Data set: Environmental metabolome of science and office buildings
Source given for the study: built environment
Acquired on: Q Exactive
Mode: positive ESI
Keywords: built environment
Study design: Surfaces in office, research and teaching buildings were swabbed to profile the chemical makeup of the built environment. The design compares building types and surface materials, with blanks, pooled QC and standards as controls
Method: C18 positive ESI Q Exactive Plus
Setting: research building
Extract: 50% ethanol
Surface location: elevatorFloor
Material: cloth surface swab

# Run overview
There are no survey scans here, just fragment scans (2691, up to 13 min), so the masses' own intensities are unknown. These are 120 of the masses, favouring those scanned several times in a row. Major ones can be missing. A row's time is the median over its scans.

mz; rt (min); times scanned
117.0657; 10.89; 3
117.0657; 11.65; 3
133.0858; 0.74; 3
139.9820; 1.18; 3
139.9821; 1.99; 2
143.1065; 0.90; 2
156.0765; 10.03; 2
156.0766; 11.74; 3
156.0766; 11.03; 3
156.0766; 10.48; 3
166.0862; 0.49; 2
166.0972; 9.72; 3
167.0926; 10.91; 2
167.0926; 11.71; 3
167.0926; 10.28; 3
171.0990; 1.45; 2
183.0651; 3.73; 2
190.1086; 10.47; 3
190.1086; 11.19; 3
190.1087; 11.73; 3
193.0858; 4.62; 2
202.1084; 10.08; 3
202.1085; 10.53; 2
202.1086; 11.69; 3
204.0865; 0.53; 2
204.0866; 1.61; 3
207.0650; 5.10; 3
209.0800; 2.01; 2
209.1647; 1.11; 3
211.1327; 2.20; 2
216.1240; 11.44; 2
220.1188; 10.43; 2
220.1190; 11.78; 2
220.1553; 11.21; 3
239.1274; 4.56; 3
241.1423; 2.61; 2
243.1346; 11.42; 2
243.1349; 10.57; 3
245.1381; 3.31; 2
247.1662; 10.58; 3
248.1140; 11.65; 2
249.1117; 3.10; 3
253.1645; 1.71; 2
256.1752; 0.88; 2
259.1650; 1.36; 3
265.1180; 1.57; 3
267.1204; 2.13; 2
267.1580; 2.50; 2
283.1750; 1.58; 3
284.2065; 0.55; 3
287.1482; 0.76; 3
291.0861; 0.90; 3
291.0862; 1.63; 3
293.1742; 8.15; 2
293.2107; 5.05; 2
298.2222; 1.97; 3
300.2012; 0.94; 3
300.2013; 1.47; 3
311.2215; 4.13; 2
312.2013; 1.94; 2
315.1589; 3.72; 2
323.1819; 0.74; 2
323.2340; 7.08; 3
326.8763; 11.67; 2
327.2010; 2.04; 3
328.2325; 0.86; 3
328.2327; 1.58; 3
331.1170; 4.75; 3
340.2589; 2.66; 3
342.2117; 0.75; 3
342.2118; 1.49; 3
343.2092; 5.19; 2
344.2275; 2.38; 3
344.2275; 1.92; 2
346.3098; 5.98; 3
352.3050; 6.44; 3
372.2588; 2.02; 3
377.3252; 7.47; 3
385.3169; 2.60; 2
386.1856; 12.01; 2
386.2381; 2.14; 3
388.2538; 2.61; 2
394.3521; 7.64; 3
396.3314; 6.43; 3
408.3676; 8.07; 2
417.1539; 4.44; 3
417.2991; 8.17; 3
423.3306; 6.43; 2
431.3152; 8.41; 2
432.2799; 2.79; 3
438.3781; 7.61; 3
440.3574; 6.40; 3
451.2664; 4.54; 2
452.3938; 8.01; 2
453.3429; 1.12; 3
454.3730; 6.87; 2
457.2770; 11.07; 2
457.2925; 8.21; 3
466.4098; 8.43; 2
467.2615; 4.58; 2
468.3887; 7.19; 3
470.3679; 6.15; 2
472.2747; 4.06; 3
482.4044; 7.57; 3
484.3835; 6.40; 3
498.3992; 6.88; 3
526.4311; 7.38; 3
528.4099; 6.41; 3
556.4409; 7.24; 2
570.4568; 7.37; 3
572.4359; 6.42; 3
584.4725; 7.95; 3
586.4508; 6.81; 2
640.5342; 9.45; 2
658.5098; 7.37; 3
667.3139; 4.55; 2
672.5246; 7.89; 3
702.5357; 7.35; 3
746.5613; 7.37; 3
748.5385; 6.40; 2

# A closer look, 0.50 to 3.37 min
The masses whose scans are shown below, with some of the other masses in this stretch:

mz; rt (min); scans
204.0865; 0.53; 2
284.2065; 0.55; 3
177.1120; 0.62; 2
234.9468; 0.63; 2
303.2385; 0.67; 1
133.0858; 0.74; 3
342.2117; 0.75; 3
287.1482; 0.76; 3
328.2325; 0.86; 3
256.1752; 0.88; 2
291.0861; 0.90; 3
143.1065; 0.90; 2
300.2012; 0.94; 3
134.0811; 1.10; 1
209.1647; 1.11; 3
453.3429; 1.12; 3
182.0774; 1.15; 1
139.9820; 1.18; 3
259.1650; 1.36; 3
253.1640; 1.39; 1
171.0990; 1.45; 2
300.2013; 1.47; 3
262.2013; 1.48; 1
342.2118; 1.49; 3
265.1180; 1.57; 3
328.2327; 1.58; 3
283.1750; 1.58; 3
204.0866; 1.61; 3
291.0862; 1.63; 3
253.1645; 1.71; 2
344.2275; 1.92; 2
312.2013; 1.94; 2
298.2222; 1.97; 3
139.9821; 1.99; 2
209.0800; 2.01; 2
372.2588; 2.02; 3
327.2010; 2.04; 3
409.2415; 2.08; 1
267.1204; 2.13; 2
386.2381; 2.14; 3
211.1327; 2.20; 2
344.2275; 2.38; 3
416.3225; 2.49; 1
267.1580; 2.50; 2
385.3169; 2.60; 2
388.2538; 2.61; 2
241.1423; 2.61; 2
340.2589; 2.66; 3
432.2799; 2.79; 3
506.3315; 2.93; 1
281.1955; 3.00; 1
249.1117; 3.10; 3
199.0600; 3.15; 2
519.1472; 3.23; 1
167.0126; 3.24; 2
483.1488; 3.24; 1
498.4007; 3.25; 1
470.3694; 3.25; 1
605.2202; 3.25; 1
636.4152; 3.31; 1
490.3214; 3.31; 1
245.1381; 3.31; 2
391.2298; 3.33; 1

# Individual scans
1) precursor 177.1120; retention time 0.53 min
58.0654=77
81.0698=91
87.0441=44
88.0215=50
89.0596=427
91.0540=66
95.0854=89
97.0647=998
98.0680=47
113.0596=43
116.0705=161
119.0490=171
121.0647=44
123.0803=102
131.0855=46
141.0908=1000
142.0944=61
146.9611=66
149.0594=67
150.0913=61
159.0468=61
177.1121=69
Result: Ion C8H17O4+, likely [M+H]+ of C8H16O4; structure open. (p = 0.89).
Fragment ions: 81.0698 = C6H9+ | 87.0441 = C4H7O2+ (loss of C4H10O2) | 89.0596 = C4H9O2+ (loss of C4H8O2) | 91.0540 = C7H7+ | 95.0854 = C7H11+ | 97.0647 = C6H9O+ | 113.0596 = C6H9O2+ | 123.0803 = C8H11O+ (loss of 3 H2O) | 141.0908 = C8H13O2+ (loss of 2 H2O) | 177.1121 = C8H17O4+ (precursor)
Possible structures for C8H16O4 [M+H]+ (probability): CC(O)C1(O)CCC(O)OC1C (in silico) 0.08 | 2,3-Dihydropyrenophorolic acid, CC(O)CCC(O)CCC(=O)O 0.04 | none of these 0.88

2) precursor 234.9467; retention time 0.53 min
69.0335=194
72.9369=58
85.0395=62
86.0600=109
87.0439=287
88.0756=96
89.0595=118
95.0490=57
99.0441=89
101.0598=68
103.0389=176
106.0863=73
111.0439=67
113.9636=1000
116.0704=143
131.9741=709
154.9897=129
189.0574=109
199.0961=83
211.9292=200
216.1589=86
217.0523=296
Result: Likely inorganic or metal-containing ion. This scan alone may not settle the call. (p = 0.78)

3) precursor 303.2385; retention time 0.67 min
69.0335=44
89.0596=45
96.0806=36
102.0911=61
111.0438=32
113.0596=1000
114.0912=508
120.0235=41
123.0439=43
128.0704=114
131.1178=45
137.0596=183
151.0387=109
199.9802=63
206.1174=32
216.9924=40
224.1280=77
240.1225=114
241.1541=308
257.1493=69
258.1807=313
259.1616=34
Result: Tentative formulas, best first: C14H31N4O3+, score 0.19. Losses from the precursor: C2H7N to 258.1807. By mass alone: 128.0704 C6H10NO2+, 114.0912 C6H12NO+, 102.0911 C5H12NO+.

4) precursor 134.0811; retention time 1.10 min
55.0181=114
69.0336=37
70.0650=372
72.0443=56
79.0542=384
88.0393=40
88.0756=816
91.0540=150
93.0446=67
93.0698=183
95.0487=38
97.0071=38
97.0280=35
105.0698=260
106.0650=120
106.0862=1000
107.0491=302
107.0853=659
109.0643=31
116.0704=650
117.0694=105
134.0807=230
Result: Tentative composition C5H12NO3+. May be an in-source fragment. (p = 0.63).
Fragment ions: 55.0181 = C3H3O+ | 70.0650 = C4H8N+ (loss of CH2O2 + H2O) | 72.0443 = C3H6NO+ (loss of C2H6O2) | 88.0756 = C4H10NO+ (loss of CH2O2) | 106.0862 = C4H12NO2+ (loss of CO) | 116.0704 = C5H10NO2+ (loss of H2O) | 134.0807 = C5H12NO3+ (precursor)

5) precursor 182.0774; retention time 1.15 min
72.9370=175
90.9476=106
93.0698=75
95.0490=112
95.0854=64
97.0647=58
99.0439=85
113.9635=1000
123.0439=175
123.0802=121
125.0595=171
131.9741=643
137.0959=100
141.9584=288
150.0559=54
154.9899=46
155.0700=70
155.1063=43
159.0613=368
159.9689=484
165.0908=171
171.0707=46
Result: By mass alone: 137.0959 C9H13O+, 123.0802 C8H11O+, 99.0439 C5H7O2+, 97.0647 C6H9O+.

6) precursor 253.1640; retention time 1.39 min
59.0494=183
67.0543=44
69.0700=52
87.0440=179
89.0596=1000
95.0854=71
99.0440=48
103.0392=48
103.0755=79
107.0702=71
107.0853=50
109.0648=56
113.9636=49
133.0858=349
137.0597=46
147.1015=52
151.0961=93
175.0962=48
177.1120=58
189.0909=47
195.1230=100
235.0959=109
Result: Likely 2,5,8,11,14-Pentaoxahexadecan-16-ol, COCCOCCOCCOCCOCCO (C11H24O6, [M+H]+). (p = 0.86). Class: Organooxygen compounds. This scan alone may not settle the call.
Fragment ions: 59.0494 = C3H7O+ | 67.0543 = C5H7+ | 69.0700 = C5H9+ | 87.0440 = C4H7O2+ | 89.0596 = C4H9O2+ | 95.0854 = C7H11+ | 99.0440 = C5H7O2+ | 103.0392 = C4H7O3+ | 103.0755 = C5H11O2+ (piece *CCOCCOC) | 107.0702 = C4H11O3+ (piece *OCCOCCO) | 107.0853 = C8H11+ | 109.0648 = C7H9O+ | 133.0858 = C6H13O3+ | 137.0597 = C8H9O2+ | 147.1015 = C7H15O3+ (piece *CCOCCOCCOC) | 151.0961 = C6H15O4+ (piece *OCCOCCOCCO) | 175.0962 = C8H15O4+ | 177.1120 = C8H17O4+ (loss of C3H8O2) | 195.1230 = C8H19O5+ (piece *OCCOCCOCCOCCO)
Possible structures for C11H24O6 [M+H]+ (probability): 2,5,8,11,14-Pentaoxahexadecan-16-ol, COCCOCCOCCOCCOCCO 0.86 | none of these 0.14

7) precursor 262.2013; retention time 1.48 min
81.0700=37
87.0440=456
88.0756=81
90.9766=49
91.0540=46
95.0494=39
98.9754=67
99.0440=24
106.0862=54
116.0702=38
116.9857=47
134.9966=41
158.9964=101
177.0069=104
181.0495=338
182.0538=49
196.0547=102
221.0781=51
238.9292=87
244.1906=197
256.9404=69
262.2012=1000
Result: Tentative composition C13H28NO4+.

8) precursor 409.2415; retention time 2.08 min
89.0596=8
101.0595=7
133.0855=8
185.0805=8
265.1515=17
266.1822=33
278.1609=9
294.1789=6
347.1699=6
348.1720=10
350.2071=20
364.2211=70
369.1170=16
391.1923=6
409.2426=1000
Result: Ion C18H34N4NaO5+, likely [M+Na]+ of C18H34N4O5; structure open. (p = 0.78).
Fragment ions: 101.0595 = C5H9O2+ | 265.1515 = C12H22N2NaO3+ | 294.1789 = C13H25N3NaO3+ | 350.2071 = C18H28N3O4+ | 364.2211 = C17H31N3NaO4+ (loss of CH3NO) | 409.2426 = C18H34N4NaO5+ (precursor)

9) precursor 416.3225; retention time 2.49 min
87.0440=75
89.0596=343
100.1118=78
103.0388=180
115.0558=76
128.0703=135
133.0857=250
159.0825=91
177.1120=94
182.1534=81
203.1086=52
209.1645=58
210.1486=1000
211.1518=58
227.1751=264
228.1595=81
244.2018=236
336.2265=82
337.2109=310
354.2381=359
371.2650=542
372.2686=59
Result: Losses from the precursor: C2H7N to 371.2650. By mass alone: 133.0857 C6H13O3+, 128.0703 C6H10NO2+, 103.0388 C4H7O3+, 100.1118 C6H14N+, 89.0596 C4H9O2+, 87.0440 C4H7O2+. Commonly read as 133.0857 (polyethylene glycol unit), 89.0596 (polyethylene glycol unit), though other structures fit.

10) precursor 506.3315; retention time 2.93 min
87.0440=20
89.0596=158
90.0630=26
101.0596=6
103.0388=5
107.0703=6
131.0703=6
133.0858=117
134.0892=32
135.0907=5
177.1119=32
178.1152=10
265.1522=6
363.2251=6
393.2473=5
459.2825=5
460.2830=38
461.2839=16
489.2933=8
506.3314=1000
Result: Ion C24H45N5NaO5+, likely [M+Na]+ of C24H45N5O5; structure open. Another ion of the same compound would help confirm this. (p = 0.79).
Fragment ions: 87.0440 = C4H7O2+ | 506.3314 = C24H45N5NaO5+ (precursor)

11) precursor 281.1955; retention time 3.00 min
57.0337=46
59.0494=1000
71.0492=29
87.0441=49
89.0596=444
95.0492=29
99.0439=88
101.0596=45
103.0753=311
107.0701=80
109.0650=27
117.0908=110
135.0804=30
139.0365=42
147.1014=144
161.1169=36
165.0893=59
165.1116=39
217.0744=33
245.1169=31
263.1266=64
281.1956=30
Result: Ion C13H29O6+, likely [M+H]+ of C13H28O6; structure open. (p = 0.96). Class: Organooxygen compounds.
Fragment ions: 57.0337 = C3H5O+ | 59.0494 = C3H7O+ | 87.0441 = C4H7O2+ | 89.0596 = C4H9O2+ | 99.0439 = C5H7O2+ | 101.0596 = C5H9O2+ | 103.0753 = C5H11O2+ | 107.0701 = C4H11O3+ | 117.0908 = C6H13O2+ | 147.1014 = C7H15O3+ | 281.1956 = C13H29O6+ (precursor)

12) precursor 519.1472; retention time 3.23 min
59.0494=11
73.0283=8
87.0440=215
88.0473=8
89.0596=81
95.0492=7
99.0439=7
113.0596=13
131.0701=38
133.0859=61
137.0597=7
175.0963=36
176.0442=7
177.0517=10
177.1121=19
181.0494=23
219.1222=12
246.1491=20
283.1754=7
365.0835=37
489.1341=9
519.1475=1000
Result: [M+Na]+ of C23H28O12; a weak lead is COc1cc(CO)ccc1OC1OC(COC(=O)c2cc(OC)c(O)c(OC)c2)C(O)C(O)C1O or something close to it. (p = 0.52). Class: Tannins.
Fragment ions: 59.0494 = C3H7O+ | 87.0440 = C4H7O2+ | 89.0596 = C4H9O2+ | 113.0596 = C6H9O2+ | 131.0701 = C6H11O3+ | 133.0859 = C6H13O3+ | 175.0963 = C8H15O4+ | 177.0517 = C8H10NaO3+ | 177.1121 = C8H17O4+ | 181.0494 = C9H9O4+ | 219.1222 = C10H19O5+ | 365.0835 = C15H18NaO9+ | 519.1475 = C23H28NaO12+ (precursor)
Possible structures for C23H28O12 [M+Na]+ (probability): COc1cc(CO)ccc1OC1OC(COC(=O)c2cc(OC)c(O)c(OC)c2)C(O)C(O)C1O 0.34 | COc1cc(C(=O)OCC2OC(Oc3ccc(CCO)cc3O)C(O)C(O)C2O)cc(OC)c1O 0.09 | COc1cc(C(=O)OCC2OC(Oc3cc(CCO)ccc3O)C(O)C(O)C2O)cc(OC)c1O 0.07 | none of these 0.50

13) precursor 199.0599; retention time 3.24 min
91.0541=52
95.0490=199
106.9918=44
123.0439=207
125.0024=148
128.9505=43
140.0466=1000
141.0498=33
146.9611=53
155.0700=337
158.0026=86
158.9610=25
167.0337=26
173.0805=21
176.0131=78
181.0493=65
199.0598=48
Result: [M+H]+ of C9H10O5; a weak lead is Syringic acid, COc1cc(C(=O)O)cc(OC)c1O or something close to it. (p = 0.53). Class: Benzene and substituted derivatives.
Fragment ions: 91.0541 = C7H7+ | 95.0490 = C6H7O+ | 123.0439 = C7H7O2+ (loss of C2H4O3) | 140.0466 = C7H8O3+• | 155.0700 = C8H11O3+ (loss of CO2) | 181.0493 = C9H9O4+ (loss of H2O) | 199.0598 = C9H11O5+ (precursor)
Possible structures for C9H10O5 [M+H]+ (probability): Syringic acid, COc1cc(C(=O)O)cc(OC)c1O 0.41 | 3-Hydroxy-4,5-dimethoxybenzoic acid, COc1cc(C(=O)O)cc(O)c1OC 0.18 | none of these 0.41

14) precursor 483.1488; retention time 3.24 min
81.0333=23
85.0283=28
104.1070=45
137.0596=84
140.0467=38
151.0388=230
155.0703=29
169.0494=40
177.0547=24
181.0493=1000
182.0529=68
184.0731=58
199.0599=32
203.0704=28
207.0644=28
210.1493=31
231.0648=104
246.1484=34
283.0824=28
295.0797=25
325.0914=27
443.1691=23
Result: [M+H]+ of C22H26O12; a weak lead is COc1cc(OC2OC(COC(=O)c3cc(OC)c(O)c(OC)c3)C(O)C(O)C2O)ccc1O or something close to it. (p = 0.51). Class: Tannins.
Fragment ions: 137.0596 = C8H9O2+ | 151.0388 = C8H7O3+ | 169.0494 = C8H9O4+ | 181.0493 = C9H9O4+ | 231.0648 = C13H11O4+
Possible structures for C22H26O12 [M+H]+ (probability): COc1cc(OC2OC(COC(=O)c3cc(OC)c(O)c(OC)c3)C(O)C(O)C2O)ccc1O 0.16 | 4-Hydroxy-2-methoxyphenol 1-O-(6-O-syringoyl)glucoside, COc1cc(O)ccc1OC1OC(COC(=O)c2cc(OC)c(O)c(OC)c2)C(O)C(O)C1O 0.04 | none of these 0.80

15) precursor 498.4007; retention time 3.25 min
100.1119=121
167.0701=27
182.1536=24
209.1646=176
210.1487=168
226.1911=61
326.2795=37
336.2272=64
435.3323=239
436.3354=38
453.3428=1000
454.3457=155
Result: Losses from the precursor: C2H7N to 453.3428. By mass alone: 100.1119 C6H14N+.

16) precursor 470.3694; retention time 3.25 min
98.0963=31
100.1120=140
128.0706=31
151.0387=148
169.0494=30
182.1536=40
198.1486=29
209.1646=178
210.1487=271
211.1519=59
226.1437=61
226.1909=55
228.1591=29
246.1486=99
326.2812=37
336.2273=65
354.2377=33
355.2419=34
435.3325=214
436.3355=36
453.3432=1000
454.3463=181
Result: [M+NH4]+ of C24H44N4O4; best candidate, uncertain: O=C1CCCCC(=O)NCCCCCCNC(=O)CCCCC(=O)NCCCCCCN1. (p = 0.64). Class: Lactams.
Fragment ions: 100.1120 = C6H14N+ | 151.0387 = C8H7O3+ | 209.1646 = C12H21N2O+ | 210.1487 = C12H20NO2+ | 226.1437 = C12H20NO3+ | 226.1909 = C12H24N3O+ | 246.1486 = C15H20NO2+ | 435.3325 = C24H43N4O3+ (loss of H2O + NH3) | 453.3432 = C24H45N4O4+ (loss of NH3)
Possible structures for C24H44N4O4 [M+NH4]+ (probability): O=C1CCCCC(=O)NCCCCCCNC(=O)CCCCC(=O)NCCCCCCN1 0.64 | none of these 0.36

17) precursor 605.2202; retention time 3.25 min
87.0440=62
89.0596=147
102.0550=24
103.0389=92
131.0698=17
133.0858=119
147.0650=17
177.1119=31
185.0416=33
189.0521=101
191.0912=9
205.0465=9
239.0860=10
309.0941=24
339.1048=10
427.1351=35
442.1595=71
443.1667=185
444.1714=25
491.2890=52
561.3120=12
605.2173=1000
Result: [M+Na]+ of C28H38O13; a weak lead is Tortoside B (Manglieside E), COc1cc(C2OCC(Cc3cc(OC)c(OC4OC(CO)C(O)C(O)C4O)c(OC)c3)C2CO)cc(OC)c1O or something close to it. (p = 0.51).
Fragment ions: 87.0440 = C4H7O2+ | 89.0596 = C4H9O2+ | 103.0389 = C4H7O3+ | 131.0698 = C6H11O3+ | 133.0858 = C6H13O3+ | 147.0650 = C6H11O4+ | 177.1119 = C8H17O4+ | 185.0416 = C6H10NaO5+ | 189.0521 = C9H10NaO3+ | 191.0912 = C8H15O5+ | 205.0465 = C9H10NaO4+ | 239.0860 = C19H11+ | 309.0941 = C13H18NaO7+ | 339.1048 = C14H20NaO8+ | 427.1351 = C21H24NaO8+ | 442.1595 = C22H27NaO8+• | 443.1667 = C22H28NaO8+ | 605.2173 = C28H38NaO13+ (precursor)
Possible structures for C28H38O13 [M+Na]+ (probability): Tortoside B (Manglieside E), COc1cc(C2OCC(Cc3cc(OC)c(OC4OC(CO)C(O)C(O)C4O)c(OC)c3)C2CO)cc(OC)c1O 0.16 | 5,5'-Dimethoxylariciresinol 4-O-glucoside, COc1cc(CC2COC(c3cc(OC)c(OC4OC(CO)C(O)C(O)C4O)c(OC)c3)C2CO)cc(OC)c1O 0.13 | COc1cc(C2CC(CO)C(Cc3cc(OC)c(OC4OC(CO)C(O)C(O)C4O)c(OC)c3)O2)cc(OC)c1O 0.05 | none of these 0.66

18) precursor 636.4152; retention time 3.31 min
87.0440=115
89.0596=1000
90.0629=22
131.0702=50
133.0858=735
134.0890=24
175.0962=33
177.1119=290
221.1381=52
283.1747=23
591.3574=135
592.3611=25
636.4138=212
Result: Ion C28H62NO14+, likely [M+NH4]+ of C28H58O14; structure open. (p = 0.75).
Fragment ions: 87.0440 = C4H7O2+ | 89.0596 = C4H9O2+ | 131.0702 = C6H11O3+ | 133.0858 = C6H13O3+ | 177.1119 = C8H17O4+ | 221.1381 = C10H21O5+ | 591.3574 = C26H55O14+ (loss of C2H7N) | 636.4138 = C28H62NO14+ (precursor)
Possible structures for C28H58O14 [M+NH4]+ (probability): CCOCCOCCOCCOCCOCCOCCOCCOCCOCCOCCOCCOCCOCCO 0.44 | none of these 0.56

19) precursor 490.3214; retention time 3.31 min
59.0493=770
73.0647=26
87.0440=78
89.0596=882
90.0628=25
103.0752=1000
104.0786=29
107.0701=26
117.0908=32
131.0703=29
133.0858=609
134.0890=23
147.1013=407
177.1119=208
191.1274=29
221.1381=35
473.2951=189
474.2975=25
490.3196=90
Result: Likely COCCOCCOCCOCCOCCOCCOCCOCCOCCOCCO (C21H44O11, [M+NH4]+). (p = 0.73). Class: Organooxygen compounds.
Fragment ions: 59.0493 = C3H7O+ | 87.0440 = C4H7O2+ | 89.0596 = C4H9O2+ | 103.0752 = C5H11O2+ (piece *CCOCCOC) | 133.0858 = C6H13O3+ | 147.1013 = C7H15O3+ (piece *CCOCCOCCOC) | 177.1119 = C8H17O4+ | 473.2951 = C21H45O11+ (loss of NH3) | 490.3196 = C21H48NO11+ (precursor)
Possible structures for C21H44O11 [M+NH4]+ (probability): COCCOCCOCCOCCOCCOCCOCCOCCOCCOCCO 0.73 | none of these 0.27

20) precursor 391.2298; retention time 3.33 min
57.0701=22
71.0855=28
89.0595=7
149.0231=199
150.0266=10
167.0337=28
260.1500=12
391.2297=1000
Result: The ion is C17H36NaO8+. Another ion of the same compound would help confirm this.

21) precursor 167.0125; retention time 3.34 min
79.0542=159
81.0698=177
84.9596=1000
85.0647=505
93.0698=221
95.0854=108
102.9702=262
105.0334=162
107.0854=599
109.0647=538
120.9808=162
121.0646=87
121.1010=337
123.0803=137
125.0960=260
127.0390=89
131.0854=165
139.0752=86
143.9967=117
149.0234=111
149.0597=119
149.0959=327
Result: Likely inorganic or metal-containing ion. This scan alone may not settle the call. (p = 0.78)

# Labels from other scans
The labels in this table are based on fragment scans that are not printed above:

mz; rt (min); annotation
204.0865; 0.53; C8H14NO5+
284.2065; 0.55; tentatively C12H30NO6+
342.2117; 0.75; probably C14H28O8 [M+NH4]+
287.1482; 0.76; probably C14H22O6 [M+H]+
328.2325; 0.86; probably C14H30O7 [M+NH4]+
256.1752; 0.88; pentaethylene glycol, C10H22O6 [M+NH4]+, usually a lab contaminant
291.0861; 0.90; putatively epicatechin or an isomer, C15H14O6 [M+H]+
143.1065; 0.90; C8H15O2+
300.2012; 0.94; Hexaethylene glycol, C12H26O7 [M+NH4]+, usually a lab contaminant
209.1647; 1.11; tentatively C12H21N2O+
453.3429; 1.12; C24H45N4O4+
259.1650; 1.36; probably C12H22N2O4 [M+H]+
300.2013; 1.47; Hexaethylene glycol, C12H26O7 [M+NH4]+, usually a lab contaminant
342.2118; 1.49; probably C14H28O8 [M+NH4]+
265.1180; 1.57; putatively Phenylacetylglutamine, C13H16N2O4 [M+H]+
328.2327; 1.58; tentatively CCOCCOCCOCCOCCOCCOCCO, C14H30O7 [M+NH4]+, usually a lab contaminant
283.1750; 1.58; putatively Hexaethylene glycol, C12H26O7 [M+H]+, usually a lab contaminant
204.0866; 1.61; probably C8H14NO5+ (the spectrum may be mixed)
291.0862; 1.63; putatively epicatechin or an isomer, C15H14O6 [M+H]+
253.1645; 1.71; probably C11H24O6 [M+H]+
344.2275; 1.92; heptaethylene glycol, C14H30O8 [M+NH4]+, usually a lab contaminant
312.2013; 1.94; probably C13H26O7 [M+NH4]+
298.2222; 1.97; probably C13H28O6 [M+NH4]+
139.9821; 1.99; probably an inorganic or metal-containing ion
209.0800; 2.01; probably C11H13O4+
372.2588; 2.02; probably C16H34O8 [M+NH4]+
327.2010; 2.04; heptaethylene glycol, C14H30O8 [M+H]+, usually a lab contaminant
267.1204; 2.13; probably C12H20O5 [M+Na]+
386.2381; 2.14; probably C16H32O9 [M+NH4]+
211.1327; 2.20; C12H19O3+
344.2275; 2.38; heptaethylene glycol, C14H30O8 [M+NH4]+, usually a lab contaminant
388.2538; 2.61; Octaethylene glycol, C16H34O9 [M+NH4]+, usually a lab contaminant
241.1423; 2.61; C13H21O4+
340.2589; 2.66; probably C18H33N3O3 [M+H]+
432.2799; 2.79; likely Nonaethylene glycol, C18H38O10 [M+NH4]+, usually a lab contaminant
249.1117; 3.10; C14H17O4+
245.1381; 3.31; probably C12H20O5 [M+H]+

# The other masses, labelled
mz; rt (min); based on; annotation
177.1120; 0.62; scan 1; probably C8H16O4 [M+H]+
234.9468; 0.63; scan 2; probably an inorganic or metal-containing ion
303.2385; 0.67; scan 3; unlabelled
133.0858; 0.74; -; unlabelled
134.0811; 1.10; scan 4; tentatively C5H12NO3+
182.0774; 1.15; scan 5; unlabelled
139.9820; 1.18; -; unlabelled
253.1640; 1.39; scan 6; likely 2,5,8,11,14-Pentaoxahexadecan-16-ol, C11H24O6 [M+H]+, usually a lab contaminant
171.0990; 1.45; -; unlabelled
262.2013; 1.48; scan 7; tentatively C13H28NO4+
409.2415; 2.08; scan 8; probably C18H34N4O5 [M+Na]+
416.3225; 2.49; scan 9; unlabelled
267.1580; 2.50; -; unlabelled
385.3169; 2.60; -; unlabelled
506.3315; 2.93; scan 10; probably C24H45N5O5 [M+Na]+
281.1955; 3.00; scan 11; probably C13H28O6 [M+H]+
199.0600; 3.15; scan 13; tentatively Syringic acid or an isomer, C9H10O5 [M+H]+
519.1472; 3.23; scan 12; tentatively COc1cc(CO)ccc1OC1OC(COC(=O)c2cc(OC)c(O)c(OC)c2)C(O)C(O)C1O or an isomer, C23H28O12 [M+Na]+
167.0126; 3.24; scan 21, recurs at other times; probably an inorganic or metal-containing ion (perhaps background, or a peak's tail)
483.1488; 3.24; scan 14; tentatively COc1cc(OC2OC(COC(=O)c3cc(OC)c(O)c(OC)c3)C(O)C(O)C2O)ccc1O or an isomer, C22H26O12 [M+H]+
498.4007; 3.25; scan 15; unlabelled
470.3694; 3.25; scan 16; tentatively O=C1CCCCC(=O)NCCCCCCNC(=O)CCCCC(=O)NCCCCCCN1, C24H44N4O4 [M+NH4]+, usually a lab contaminant
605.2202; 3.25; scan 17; tentatively Tortoside B (Manglieside E) or an isomer, C28H38O13 [M+Na]+
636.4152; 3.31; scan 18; probably C28H58O14 [M+NH4]+, in a PEG-type series, so probably a contaminant
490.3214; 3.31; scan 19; likely COCCOCCOCCOCCOCCOCCOCCOCCOCCOCCO, C21H44O11 [M+NH4]+, usually a lab contaminant
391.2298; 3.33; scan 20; probably C17H36NaO8+